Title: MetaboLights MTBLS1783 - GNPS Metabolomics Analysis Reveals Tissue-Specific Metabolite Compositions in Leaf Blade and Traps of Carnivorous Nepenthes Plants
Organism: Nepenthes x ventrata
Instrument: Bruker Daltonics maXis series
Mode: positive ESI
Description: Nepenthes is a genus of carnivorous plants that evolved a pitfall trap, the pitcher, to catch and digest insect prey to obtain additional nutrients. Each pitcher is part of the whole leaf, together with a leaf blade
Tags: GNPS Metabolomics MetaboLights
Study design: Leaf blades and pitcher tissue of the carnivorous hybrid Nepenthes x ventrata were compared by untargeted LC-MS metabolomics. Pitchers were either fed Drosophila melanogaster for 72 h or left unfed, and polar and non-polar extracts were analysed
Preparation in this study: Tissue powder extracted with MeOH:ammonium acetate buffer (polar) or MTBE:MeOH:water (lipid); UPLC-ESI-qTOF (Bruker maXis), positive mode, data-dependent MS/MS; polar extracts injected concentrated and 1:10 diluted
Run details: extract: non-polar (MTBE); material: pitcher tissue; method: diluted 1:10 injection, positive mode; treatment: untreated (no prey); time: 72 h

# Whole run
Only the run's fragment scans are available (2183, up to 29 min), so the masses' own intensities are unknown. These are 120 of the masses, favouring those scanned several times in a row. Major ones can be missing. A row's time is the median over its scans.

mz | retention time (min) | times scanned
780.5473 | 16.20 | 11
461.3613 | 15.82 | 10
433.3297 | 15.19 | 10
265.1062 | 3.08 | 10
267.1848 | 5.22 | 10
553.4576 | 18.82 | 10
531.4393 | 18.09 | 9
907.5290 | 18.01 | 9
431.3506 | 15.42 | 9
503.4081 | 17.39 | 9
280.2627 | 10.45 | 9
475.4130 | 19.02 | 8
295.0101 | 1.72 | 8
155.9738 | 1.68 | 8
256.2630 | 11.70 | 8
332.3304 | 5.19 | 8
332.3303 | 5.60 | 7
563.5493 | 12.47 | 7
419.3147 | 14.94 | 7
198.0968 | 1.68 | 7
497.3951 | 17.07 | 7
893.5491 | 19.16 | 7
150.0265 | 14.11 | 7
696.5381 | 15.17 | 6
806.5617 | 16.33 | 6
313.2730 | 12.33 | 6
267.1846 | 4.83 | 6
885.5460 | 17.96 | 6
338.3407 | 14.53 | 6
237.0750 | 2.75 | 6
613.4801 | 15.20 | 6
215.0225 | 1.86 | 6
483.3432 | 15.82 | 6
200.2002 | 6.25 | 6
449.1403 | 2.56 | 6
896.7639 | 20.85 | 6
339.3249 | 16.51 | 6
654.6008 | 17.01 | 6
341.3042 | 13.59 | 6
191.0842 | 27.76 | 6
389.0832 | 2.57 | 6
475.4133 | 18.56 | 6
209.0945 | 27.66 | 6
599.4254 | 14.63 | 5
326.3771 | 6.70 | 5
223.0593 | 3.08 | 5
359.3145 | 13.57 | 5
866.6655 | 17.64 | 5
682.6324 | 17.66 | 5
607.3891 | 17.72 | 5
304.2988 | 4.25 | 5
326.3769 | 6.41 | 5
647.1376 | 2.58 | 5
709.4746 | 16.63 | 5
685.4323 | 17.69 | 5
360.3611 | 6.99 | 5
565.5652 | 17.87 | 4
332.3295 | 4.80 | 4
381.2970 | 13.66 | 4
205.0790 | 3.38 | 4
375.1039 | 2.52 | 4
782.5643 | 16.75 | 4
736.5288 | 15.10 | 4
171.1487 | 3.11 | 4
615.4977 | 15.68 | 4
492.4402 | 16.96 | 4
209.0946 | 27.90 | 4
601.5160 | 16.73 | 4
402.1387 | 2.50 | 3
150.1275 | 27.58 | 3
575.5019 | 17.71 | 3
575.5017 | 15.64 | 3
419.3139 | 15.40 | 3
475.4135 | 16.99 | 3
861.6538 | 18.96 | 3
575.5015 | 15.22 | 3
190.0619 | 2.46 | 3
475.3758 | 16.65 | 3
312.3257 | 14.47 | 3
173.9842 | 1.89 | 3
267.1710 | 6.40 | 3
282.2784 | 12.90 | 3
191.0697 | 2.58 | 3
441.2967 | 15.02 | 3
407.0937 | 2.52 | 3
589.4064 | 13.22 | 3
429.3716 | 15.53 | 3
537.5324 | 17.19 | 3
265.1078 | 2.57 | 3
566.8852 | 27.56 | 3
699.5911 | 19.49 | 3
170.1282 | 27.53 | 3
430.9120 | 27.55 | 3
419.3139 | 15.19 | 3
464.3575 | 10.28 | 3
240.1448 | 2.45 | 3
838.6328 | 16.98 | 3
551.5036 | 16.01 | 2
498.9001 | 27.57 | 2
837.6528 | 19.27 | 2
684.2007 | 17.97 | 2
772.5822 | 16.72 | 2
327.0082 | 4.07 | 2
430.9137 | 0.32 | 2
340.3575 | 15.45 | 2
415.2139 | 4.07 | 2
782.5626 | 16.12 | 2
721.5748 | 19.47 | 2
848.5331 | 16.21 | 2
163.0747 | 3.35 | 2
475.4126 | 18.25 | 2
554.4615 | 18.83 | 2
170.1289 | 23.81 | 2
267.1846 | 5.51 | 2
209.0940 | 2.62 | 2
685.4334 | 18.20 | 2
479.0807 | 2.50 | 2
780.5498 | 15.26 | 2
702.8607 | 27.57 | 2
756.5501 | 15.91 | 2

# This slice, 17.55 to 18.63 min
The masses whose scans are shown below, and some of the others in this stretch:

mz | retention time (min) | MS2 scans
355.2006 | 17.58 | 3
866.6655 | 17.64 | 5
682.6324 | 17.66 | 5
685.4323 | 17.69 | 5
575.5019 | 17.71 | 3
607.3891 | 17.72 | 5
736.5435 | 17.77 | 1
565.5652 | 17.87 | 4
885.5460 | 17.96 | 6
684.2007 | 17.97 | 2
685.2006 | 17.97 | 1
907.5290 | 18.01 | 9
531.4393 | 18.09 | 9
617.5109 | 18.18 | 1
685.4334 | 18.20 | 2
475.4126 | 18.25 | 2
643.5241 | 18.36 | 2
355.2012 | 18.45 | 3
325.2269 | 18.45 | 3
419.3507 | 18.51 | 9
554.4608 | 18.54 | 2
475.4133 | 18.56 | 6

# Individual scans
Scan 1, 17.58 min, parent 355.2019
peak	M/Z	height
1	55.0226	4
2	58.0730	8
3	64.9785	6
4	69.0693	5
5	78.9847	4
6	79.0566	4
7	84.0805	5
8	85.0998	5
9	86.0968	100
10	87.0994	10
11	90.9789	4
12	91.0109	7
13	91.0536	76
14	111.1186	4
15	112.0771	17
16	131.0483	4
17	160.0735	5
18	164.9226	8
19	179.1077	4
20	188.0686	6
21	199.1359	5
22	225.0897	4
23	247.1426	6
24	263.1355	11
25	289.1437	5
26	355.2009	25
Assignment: Small ions: 91.0536 C7H7+, 86.0968 C5H12N+, 85.0998 C6H13+, 84.0805 C5H10N+.

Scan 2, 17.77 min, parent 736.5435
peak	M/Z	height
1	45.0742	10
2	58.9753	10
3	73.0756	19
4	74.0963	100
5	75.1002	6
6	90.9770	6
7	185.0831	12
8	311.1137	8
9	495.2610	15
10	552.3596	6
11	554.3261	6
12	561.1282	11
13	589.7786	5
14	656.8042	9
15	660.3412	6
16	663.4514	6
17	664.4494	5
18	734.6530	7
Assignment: Small ions: 74.0963 C4H12N+, 73.0756 C3H9N2+.

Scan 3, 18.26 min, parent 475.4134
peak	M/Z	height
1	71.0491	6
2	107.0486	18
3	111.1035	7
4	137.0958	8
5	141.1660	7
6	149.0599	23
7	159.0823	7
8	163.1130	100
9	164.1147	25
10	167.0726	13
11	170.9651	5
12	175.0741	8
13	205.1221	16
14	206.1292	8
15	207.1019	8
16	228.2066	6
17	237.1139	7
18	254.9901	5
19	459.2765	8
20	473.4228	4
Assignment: Tentative composition C31H55O3+.

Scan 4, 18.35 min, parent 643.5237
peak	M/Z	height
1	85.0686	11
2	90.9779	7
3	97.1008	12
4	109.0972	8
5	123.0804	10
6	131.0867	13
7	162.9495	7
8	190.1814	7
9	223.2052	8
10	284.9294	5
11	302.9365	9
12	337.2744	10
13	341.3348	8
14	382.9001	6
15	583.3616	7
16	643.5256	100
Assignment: Tentative composition C39H72NaO5+.

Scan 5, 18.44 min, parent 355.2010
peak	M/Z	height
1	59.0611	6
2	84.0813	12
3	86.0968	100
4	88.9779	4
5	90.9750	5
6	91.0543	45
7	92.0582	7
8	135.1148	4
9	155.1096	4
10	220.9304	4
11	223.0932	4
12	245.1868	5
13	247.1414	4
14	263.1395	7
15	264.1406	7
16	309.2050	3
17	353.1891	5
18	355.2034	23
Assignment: Tentative composition C21H27N2O3+. This scan alone may not settle the call.
Peaks: 355.2034 C21H27N2O3+ precursor; 263.1395 C14H19N2O3+ (C7H8 lost); 91.0543 C7H7+; 86.0968 C5H12N+; 84.0813 C5H10N+; 59.0611 C2H7N2+

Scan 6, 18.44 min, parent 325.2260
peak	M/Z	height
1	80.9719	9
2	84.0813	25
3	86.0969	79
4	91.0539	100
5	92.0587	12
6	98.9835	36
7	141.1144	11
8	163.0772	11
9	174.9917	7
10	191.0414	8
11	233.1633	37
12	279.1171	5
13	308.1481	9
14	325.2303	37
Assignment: Likely Denatonium, CC[N+](CC)(CC(=O)Nc1c(C)cccc1C)Cc1ccccc1 (C21H29N2O, [M]+). Likely class: Carboxylic acids and derivatives.
Peaks: 325.2303 C21H29N2O+ precursor; 233.1633 C14H21N2O+ (C7H8 lost); 91.0539 C7H7+ benzyl/tropylium; 86.0969 C5H12N+; 84.0813 C5H10N+
Ranked candidates for C21H29N2O [M]+: Denatonium, CC[N+](CC)(CC(=O)Nc1c(C)cccc1C)Cc1ccccc1: 89%; something else: 11%

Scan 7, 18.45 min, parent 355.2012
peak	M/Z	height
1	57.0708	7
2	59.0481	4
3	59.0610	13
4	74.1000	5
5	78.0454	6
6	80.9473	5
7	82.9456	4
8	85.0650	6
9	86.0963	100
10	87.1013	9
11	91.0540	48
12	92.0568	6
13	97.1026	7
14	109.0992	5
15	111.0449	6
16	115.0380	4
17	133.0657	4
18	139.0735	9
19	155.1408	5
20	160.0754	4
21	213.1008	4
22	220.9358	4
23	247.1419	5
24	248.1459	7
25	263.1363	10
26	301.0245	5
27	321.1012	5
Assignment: Tentative composition C21H27N2O3+. This scan alone may not settle the call.
Peaks: 247.1419 C14H19N2O2+; 213.1008 C13H13N2O+; 115.0380 C5H7O3+; 111.0449 C6H7O2+; 91.0540 C7H7+; 86.0963 C5H12N+; 85.0650 C5H9O+; 59.0610 C2H7N2+; 59.0481 C3H7O+; 57.0708 C4H9+

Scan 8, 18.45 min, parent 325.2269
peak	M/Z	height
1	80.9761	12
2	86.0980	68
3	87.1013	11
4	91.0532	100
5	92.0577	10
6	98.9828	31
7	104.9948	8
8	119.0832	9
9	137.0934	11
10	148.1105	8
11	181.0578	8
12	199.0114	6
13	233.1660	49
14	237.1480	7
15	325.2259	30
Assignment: Likely Denatonium, CC[N+](CC)(CC(=O)Nc1c(C)cccc1C)Cc1ccccc1 (C21H29N2O, [M]+). Likely class: Carboxylic acids and derivatives. This scan alone may not settle the call.
Peaks: 325.2259 C21H29N2O+ precursor; 233.1660 C14H21N2O+ (C7H8 lost); 91.0532 C7H7+ benzyl/tropylium
Ranked candidates for C21H29N2O [M]+: Denatonium, CC[N+](CC)(CC(=O)Nc1c(C)cccc1C)Cc1ccccc1: 79%; something else: 21%

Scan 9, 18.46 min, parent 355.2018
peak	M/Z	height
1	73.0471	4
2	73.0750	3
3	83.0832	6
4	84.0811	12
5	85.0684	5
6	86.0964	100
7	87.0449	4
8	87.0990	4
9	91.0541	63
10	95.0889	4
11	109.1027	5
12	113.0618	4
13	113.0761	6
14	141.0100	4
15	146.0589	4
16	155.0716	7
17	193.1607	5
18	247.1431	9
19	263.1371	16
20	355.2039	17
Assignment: Tentative composition C21H27N2O3+. This scan alone may not settle the call.
Peaks: 355.2039 C21H27N2O3+ precursor; 263.1371 C14H19N2O3+ (C7H8 lost); 247.1431 C14H19N2O2+; 91.0541 C7H7+; 87.0449 C4H7O2+; 86.0964 C5H12N+; 84.0811 C5H10N+

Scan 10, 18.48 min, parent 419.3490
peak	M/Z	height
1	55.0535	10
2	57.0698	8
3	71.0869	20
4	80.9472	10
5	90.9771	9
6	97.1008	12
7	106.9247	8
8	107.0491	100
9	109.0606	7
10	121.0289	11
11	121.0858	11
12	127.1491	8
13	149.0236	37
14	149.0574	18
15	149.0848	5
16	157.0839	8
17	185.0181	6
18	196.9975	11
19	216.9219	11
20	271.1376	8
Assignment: Composition C27H47O3+; not identified further. This scan alone may not settle the call.
Peaks: 127.1491 C9H19+; 121.0858 C5H13O3+; 121.0289 C7H5O2+; 107.0491 C7H7O+; 97.1008 C7H13+; 57.0698 C4H9+; 55.0535 C4H7+
Ranked candidates for C27H46O3 [M+H]+: octadecyl 3-(4-hydroxyphenyl)propanoate, CCCCCCCCCCCCCCCCCCOC(=O)CCc1ccc(O)cc1: 12%; nonadecyl 2-(4-hydroxyphenyl)acetate, CCCCCCCCCCCCCCCCCCCOC(=O)Cc1ccc(O)cc1: 6%; 3-(4-hydroxyphenyl)propyl octadecanoate, CCCCCCCCCCCCCCCCCC(=O)OCCCc1ccc(O)cc1: 3%; something else: 79%

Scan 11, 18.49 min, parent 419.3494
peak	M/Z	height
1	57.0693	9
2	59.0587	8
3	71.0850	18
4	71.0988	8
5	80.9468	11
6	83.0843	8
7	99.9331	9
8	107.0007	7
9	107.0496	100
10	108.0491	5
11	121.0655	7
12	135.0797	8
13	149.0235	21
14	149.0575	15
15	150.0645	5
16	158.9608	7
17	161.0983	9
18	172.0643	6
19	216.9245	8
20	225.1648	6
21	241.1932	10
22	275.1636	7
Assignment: Composition C27H47O3+; not identified further. This scan alone may not settle the call.
Peaks: 225.1648 C17H21+; 135.0797 C9H11O+; 121.0655 C8H9O+; 107.0496 C7H7O+; 83.0843 C6H11+; 71.0850 C5H11+; 57.0693 C4H9+
Ranked candidates for C27H46O3 [M+H]+: octadecyl 3-(4-hydroxyphenyl)propanoate, CCCCCCCCCCCCCCCCCCOC(=O)CCc1ccc(O)cc1: 12%; nonadecyl 2-(4-hydroxyphenyl)acetate, CCCCCCCCCCCCCCCCCCCOC(=O)Cc1ccc(O)cc1: 6%; 3-(4-hydroxyphenyl)propyl octadecanoate, CCCCCCCCCCCCCCCCCC(=O)OCCCc1ccc(O)cc1: 3%; something else: 79%

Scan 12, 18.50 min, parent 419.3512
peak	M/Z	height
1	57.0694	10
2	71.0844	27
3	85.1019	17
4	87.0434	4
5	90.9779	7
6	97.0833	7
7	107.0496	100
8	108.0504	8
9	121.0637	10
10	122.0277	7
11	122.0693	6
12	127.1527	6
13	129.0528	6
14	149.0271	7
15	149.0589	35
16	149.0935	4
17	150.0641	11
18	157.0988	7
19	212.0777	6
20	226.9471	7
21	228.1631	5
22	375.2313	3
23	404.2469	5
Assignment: Ion C27H47O3+, likely [M+H]+ of C27H46O3; structure open. This scan alone may not settle the call.
Peaks: 149.0589 C9H9O2+; 121.0637 C8H9O+; 107.0496 C7H7O+; 85.1019 C6H13+; 71.0844 C5H11+; 57.0694 C4H9+
Ranked candidates for C27H46O3 [M+H]+: octadecyl 3-(4-hydroxyphenyl)propanoate, CCCCCCCCCCCCCCCCCCOC(=O)CCc1ccc(O)cc1: 30%; 3-(4-octadecoxyphenyl)propanoic acid, CCCCCCCCCCCCCCCCCCOc1ccc(CCC(=O)O)cc1: 3%; something else: 67%

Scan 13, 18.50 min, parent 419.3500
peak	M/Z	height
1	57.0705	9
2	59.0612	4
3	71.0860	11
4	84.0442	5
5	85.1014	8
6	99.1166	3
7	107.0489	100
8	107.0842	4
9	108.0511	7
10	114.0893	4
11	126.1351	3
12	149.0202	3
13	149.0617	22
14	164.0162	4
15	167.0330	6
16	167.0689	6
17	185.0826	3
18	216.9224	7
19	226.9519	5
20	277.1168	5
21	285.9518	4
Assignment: Ion C27H47O3+, likely [M+H]+ of C27H46O3; structure open. This scan alone may not settle the call.
Peaks: 167.0689 C9H11O3+; 107.0489 C7H7O+; 85.1014 C6H13+; 71.0860 C5H11+; 57.0705 C4H9+
Ranked candidates for C27H46O3 [M+H]+: octadecyl 3-(4-hydroxyphenyl)propanoate, CCCCCCCCCCCCCCCCCCOC(=O)CCc1ccc(O)cc1: 30%; 3-(4-octadecoxyphenyl)propanoic acid, CCCCCCCCCCCCCCCCCCOc1ccc(CCC(=O)O)cc1: 3%; something else: 67%

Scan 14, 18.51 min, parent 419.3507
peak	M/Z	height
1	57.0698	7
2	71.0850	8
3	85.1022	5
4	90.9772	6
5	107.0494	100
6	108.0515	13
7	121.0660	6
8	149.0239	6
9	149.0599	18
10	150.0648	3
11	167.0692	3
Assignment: Ion C27H47O3+, likely [M+H]+ of C27H46O3; structure open. Likely class: Fatty Acyls.
Peaks: 149.0599 C9H9O2+; 107.0494 C7H7O+; 85.1022 C6H13+; 71.0850 C5H11+; 57.0698 C4H9+
Ranked candidates for C27H46O3 [M+H]+: octadecyl 3-(4-hydroxyphenyl)propanoate, CCCCCCCCCCCCCCCCCCOC(=O)CCc1ccc(O)cc1: 29%; something else: 71%

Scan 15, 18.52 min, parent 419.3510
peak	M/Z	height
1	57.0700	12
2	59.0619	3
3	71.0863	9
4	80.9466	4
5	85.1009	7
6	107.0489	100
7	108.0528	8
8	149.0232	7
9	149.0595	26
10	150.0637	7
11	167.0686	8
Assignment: Ion C27H47O3+, likely [M+H]+ of C27H46O3; structure open. Likely class: Fatty Acyls.
Peaks: 149.0595 C9H9O2+; 107.0489 C7H7O+; 85.1009 C6H13+; 71.0863 C5H11+; 57.0700 C4H9+
Ranked candidates for C27H46O3 [M+H]+: octadecyl 3-(4-hydroxyphenyl)propanoate, CCCCCCCCCCCCCCCCCCOC(=O)CCc1ccc(O)cc1: 29%; something else: 71%

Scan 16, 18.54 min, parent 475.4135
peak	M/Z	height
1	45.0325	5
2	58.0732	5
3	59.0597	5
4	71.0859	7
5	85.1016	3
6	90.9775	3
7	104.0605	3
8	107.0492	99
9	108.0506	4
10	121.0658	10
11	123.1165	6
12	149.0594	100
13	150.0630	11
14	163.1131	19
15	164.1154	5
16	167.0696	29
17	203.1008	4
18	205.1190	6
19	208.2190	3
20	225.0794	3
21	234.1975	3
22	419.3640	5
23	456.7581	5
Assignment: Tentatively octadecyl 3-(3-tert-butyl-4-hydroxyphenyl)propanoate, CCCCCCCCCCCCCCCCCCOC(=O)CCc1ccc(O)c(C(C)(C)C)c1 or a related isomer (C31H54O3, [M+H]+). Likely class: Fatty Acyls.
Peaks: 167.0696 C9H11O3+; 149.0594 C9H9O2+; 123.1165 C9H15+; 121.0658 C8H9O+; 107.0492 C7H7O+; 71.0859 C5H11+; 45.0325 C2H5O+

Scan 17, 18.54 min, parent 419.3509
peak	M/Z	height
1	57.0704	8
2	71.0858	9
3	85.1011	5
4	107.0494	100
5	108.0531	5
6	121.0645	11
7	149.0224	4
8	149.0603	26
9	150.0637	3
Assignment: Ion C27H47O3+, likely [M+H]+ of C27H46O3; structure open. Likely class: Fatty Acyls.
Peaks: 149.0603 C9H9O2+; 121.0645 C8H9O+; 107.0494 C7H7O+; 85.1011 C6H13+; 71.0858 C5H11+; 57.0704 C4H9+
Ranked candidates for C27H46O3 [M+H]+: octadecyl 3-(4-hydroxyphenyl)propanoate, CCCCCCCCCCCCCCCCCCOC(=O)CCc1ccc(O)cc1: 29%; something else: 71%

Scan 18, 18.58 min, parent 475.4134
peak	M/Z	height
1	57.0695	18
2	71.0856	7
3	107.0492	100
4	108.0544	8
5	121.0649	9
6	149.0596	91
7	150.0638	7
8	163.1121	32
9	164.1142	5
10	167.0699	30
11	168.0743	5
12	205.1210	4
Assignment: Tentatively octadecyl 3-(3-tert-butyl-4-hydroxyphenyl)propanoate, CCCCCCCCCCCCCCCCCCOC(=O)CCc1ccc(O)c(C(C)(C)C)c1 or a related isomer (C31H54O3, [M+H]+). Likely class: Fatty Acyls.
Peaks: 167.0699 C9H11O3+; 163.1121 C11H15O+; 149.0596 C9H9O2+; 121.0649 C8H9O+; 107.0492 C7H7O+; 71.0856 C5H11+; 57.0695 C4H9+

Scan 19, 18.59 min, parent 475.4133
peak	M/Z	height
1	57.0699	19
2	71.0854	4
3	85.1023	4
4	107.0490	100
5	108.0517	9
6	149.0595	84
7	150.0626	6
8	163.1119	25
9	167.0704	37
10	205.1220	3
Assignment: Tentatively octadecyl 3-(3-tert-butyl-4-hydroxyphenyl)propanoate, CCCCCCCCCCCCCCCCCCOC(=O)CCc1ccc(O)c(C(C)(C)C)c1 or a related isomer (C31H54O3, [M+H]+). Likely class: Fatty Acyls.
Peaks: 167.0704 C9H11O3+; 163.1119 C11H15O+; 149.0595 C9H9O2+; 107.0490 C7H7O+; 85.1023 C6H13+; 57.0699 C4H9+

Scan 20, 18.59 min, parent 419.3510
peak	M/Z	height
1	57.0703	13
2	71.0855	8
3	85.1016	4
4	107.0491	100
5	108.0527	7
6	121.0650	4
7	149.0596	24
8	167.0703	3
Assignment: Ion C27H47O3+, likely [M+H]+ of C27H46O3; structure open. Likely class: Fatty Acyls.
Peaks: 149.0596 C9H9O2+; 121.0650 C8H9O+; 107.0491 C7H7O+; 85.1016 C6H13+; 71.0855 C5H11+; 57.0703 C4H9+
Ranked candidates for C27H46O3 [M+H]+: octadecyl 3-(4-hydroxyphenyl)propanoate, CCCCCCCCCCCCCCCCCCOC(=O)CCc1ccc(O)cc1: 29%; something else: 71%

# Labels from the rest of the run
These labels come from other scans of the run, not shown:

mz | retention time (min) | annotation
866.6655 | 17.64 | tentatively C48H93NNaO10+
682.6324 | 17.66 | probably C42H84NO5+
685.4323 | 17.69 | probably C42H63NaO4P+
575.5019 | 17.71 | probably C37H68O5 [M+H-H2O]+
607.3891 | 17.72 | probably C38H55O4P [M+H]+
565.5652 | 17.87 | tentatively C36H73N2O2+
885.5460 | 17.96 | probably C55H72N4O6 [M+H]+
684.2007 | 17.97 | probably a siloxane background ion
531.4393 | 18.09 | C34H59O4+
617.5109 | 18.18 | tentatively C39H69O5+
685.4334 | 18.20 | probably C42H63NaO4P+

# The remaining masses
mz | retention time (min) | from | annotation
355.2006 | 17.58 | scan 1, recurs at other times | not assigned (perhaps background, or a peak's tail)
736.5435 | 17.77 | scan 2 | not assigned
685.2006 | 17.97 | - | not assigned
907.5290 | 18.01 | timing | probably [M+Na]+ of the molecule that gives 885.5460 (C55H72N4O6)
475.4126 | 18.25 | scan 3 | tentatively C31H55O3+
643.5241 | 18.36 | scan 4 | tentatively C39H72NaO5+
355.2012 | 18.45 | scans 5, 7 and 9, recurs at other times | tentatively C21H27N2O3+ (perhaps background, or a peak's tail)
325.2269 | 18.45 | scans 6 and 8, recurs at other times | likely Denatonium, C21H29N2O [M]+, usually a lab contaminant (perhaps background, or a peak's tail)
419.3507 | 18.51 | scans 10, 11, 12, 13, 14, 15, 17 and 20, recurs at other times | probably C27H46O3 [M+H]+ (perhaps background, or a peak's tail)
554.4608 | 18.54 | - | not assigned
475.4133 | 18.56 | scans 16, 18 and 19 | tentatively octadecyl 3-(3-tert-butyl-4-hydroxyphenyl)propanoate or an isomer, C31H54O3 [M+H]+, usually a lab contaminant

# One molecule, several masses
- At 17.96 min, 2 masses probably come from one molecule, C55H72N4O6: 885.5460 [M+H]+ and 907.5290 [M+Na]+.